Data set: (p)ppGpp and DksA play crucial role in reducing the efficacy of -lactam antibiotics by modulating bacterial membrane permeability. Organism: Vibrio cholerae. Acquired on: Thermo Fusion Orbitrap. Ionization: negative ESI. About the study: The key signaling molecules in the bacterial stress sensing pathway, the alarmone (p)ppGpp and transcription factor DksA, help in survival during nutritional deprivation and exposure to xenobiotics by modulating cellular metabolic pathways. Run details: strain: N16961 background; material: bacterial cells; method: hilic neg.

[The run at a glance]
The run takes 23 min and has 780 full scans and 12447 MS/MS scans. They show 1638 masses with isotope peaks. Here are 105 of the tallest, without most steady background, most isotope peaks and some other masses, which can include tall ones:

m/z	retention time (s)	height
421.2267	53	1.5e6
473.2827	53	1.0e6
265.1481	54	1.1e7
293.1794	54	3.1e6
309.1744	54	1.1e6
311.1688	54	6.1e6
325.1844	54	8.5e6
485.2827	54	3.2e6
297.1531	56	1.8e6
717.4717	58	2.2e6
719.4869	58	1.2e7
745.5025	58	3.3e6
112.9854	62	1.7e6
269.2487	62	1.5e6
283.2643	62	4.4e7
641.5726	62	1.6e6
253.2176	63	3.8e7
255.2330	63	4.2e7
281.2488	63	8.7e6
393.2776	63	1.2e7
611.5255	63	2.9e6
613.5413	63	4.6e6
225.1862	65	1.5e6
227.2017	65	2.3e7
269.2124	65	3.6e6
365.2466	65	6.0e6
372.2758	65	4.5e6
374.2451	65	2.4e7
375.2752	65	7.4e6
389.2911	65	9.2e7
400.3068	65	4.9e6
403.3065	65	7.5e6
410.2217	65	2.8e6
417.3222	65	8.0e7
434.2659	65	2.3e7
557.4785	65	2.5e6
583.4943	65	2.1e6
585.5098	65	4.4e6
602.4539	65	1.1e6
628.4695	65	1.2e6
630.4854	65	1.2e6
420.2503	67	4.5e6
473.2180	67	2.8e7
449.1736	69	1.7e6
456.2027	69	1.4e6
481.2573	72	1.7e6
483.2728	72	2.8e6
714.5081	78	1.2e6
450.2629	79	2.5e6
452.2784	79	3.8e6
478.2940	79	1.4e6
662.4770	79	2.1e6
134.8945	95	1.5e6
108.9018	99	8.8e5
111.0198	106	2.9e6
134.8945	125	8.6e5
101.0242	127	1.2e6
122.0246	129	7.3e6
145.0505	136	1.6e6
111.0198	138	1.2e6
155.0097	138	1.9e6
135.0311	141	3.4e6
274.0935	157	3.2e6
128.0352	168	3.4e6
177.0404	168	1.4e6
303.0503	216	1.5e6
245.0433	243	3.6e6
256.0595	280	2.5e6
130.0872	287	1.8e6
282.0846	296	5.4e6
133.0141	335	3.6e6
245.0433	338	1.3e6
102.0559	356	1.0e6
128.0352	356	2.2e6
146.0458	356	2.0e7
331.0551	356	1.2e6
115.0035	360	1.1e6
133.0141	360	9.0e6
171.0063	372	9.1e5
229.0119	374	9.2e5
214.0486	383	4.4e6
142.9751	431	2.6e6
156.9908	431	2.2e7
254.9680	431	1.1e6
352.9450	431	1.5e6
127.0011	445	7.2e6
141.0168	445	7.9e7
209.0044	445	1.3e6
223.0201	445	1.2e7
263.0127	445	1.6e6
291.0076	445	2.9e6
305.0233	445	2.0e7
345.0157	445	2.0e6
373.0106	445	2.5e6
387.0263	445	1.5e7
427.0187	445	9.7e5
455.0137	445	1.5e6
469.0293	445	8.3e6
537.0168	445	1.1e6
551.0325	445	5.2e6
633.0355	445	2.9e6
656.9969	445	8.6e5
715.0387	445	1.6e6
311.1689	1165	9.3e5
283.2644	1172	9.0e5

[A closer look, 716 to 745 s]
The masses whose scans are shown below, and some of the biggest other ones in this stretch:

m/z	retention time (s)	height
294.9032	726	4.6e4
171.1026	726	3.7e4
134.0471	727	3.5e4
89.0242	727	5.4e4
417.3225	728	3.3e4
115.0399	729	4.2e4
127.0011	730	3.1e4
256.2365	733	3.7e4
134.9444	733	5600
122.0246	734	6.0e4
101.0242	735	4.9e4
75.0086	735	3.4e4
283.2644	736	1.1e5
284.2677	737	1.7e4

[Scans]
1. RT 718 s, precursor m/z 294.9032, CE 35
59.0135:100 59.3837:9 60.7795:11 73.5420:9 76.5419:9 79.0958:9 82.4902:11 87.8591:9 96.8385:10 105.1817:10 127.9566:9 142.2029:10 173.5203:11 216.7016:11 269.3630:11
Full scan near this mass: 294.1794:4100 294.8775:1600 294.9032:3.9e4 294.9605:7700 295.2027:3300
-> Reads as salt cluster ion (C4H6O8ClK2-). This scan alone may not settle the call.

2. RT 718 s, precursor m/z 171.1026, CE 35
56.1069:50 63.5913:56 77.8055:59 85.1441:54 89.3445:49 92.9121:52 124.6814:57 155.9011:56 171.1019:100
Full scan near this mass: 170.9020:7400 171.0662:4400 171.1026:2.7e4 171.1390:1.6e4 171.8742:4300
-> Best ion formula, uncertain: C9H15O3-. This scan alone may not settle the call. Much of the strong signal is not assigned to this ion. The spectrum may be mixed.

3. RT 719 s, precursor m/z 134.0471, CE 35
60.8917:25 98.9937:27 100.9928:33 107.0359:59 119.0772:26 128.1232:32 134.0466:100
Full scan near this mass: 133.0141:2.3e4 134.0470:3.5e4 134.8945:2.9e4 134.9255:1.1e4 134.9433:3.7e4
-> Best ion formula, uncertain: C5H4N5-.

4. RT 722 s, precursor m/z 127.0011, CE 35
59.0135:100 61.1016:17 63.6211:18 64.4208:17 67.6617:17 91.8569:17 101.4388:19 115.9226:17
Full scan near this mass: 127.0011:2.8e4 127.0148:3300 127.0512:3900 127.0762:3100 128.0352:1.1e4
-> Ion C5H3O4-, likely [M-H]- of C5H4O4; structure open. Much of the strong signal is not assigned to this ion.

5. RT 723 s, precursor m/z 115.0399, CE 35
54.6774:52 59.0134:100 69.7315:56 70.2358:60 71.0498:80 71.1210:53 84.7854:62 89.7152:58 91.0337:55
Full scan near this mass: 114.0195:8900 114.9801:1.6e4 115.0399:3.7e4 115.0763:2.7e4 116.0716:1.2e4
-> Ion C5H7O3-, likely [M-H]- of C5H8O3; structure open. Much of the strong signal is not assigned to this ion. The spectrum may be mixed.

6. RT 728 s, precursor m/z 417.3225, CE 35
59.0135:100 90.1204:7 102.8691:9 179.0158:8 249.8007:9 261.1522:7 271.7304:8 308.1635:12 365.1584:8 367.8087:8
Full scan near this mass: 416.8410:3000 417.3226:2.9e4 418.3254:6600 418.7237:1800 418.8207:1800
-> Best ion formula, uncertain: C23H45O6-.
Peak assignments:
59.0135 C2H3O2-

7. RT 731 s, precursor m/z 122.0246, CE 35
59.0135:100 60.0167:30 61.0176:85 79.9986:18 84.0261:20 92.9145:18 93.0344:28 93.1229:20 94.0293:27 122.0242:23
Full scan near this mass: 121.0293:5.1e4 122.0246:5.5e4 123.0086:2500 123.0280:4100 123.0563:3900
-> Ion C6H4NO2-, likely [M-H]- of C6H5NO2; structure open.

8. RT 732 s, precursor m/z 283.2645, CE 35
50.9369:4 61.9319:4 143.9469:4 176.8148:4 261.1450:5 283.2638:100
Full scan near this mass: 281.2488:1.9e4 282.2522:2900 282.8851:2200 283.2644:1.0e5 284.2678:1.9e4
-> Best ion formula, uncertain: C18H35O2-.

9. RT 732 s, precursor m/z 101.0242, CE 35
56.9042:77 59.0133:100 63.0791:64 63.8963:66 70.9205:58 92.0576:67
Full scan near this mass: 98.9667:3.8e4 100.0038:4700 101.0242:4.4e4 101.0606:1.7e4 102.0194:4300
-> The ion is C4H5O3-. This scan alone may not settle the call. Much of the strong signal is not assigned to this ion.

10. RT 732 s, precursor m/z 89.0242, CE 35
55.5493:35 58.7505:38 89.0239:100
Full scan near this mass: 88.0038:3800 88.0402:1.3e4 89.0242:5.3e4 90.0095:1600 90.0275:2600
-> Best ion formula, uncertain: C3H5O3-. This scan alone may not settle the call.

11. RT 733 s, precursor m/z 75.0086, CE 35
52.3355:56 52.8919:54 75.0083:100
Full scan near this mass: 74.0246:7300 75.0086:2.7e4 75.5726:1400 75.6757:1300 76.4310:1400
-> Best ion formula, uncertain: C2H3O3-. Possibly formed in the source. Much of the strong signal is not assigned to this ion.

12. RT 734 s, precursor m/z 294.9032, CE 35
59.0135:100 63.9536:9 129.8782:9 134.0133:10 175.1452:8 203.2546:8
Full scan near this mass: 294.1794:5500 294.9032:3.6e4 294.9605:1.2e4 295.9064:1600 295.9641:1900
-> Reads as salt cluster ion (C4H6O8ClK2-). This scan alone may not settle the call.

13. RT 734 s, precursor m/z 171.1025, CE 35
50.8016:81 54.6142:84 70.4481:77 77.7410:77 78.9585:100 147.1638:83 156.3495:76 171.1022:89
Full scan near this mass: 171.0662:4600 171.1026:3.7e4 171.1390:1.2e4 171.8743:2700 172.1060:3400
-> The ion is C9H15O3-. This scan alone may not settle the call. Much of the strong signal is not assigned to this ion.

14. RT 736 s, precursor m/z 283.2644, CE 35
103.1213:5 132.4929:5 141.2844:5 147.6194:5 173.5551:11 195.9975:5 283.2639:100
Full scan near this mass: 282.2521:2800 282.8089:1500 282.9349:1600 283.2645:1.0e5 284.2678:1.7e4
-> Best ion formula, uncertain: C18H35O2-. This scan alone may not settle the call.

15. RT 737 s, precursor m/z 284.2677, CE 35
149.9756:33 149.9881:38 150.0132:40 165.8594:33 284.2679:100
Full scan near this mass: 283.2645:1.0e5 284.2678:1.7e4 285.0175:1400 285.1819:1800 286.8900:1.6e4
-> Best ion formula, uncertain: C18H35O2-. The selected precursor is its M+1 isotope peak.

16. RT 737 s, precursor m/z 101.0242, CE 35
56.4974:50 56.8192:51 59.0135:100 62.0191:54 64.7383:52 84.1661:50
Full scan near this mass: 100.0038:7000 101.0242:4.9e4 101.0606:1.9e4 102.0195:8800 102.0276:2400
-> The ion is C4H5O3-. This scan alone may not settle the call. Much of the strong signal is not assigned to this ion.

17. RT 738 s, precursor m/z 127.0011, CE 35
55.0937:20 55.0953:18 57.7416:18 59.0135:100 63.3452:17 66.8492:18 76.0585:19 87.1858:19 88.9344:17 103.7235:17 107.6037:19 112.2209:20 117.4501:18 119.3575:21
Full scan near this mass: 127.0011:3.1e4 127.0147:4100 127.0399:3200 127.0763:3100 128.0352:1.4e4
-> Best ion formula, uncertain: C3H4NaO4-. Another ion of the same compound would help confirm this. Much of the strong signal is not assigned to this ion.

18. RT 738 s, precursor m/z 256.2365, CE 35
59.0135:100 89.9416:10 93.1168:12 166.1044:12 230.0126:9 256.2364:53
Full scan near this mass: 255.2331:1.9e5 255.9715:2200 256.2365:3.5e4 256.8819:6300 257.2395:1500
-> The ion is C16H31O2-. The selected precursor is its M+1 isotope peak.

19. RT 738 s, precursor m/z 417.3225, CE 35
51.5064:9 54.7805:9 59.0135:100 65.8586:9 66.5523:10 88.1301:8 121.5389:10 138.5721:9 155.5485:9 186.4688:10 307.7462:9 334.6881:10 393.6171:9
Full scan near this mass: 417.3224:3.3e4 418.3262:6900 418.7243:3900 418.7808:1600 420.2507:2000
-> The ion is C23H45O6-.
Peak assignments:
59.0135 C2H3O2-

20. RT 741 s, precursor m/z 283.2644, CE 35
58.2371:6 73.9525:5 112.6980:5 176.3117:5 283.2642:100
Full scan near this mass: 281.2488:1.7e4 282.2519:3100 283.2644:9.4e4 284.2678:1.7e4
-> The ion is C18H35O2-. This scan alone may not settle the call.

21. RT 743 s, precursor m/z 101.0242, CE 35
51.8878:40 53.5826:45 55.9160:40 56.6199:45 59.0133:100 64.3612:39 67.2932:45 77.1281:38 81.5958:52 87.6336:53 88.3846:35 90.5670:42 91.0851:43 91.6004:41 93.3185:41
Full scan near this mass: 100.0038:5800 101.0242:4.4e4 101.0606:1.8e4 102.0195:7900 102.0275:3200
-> The ion is C4H5O3-. This scan alone may not settle the call. Much of the strong signal is not assigned to this ion.

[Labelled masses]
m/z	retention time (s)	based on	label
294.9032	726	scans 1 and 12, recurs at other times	probably a salt cluster ion (perhaps background, or a peak's tail)
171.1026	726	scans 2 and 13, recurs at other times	tentatively C9H15O3- (the spectrum may be mixed) (perhaps background, or a peak's tail)
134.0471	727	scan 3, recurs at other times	tentatively C5H4N5- (perhaps background, or a peak's tail)
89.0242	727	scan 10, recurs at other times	tentatively C3H5O3- (perhaps background, or a peak's tail)
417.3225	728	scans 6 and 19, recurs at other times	tentatively C23H45O6- (perhaps background, or a peak's tail)
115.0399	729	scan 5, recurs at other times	probably C5H8O3 [M-H]- (the spectrum may be mixed) (perhaps background, or a peak's tail)
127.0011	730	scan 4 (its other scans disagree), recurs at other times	probably C5H4O4 [M-H]- (the spectrum may be mixed) (perhaps background, or a peak's tail)
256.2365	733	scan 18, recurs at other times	perhaps an isotope peak of C16H31O2- (perhaps background, or a peak's tail)
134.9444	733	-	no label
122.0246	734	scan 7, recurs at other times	probably C6H5NO2 [M-H]- (perhaps background, or a peak's tail)
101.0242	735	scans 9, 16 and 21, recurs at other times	probably C4H5O3- (the spectrum may be mixed) (perhaps background, or a peak's tail)
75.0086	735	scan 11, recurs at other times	tentatively C2H3O3- (the spectrum may be mixed) (perhaps background, or a peak's tail)
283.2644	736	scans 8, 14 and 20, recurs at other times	tentatively C18H35O2- (perhaps background, or a peak's tail)
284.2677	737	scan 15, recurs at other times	perhaps an isotope peak of C18H35O2- (perhaps background, or a peak's tail)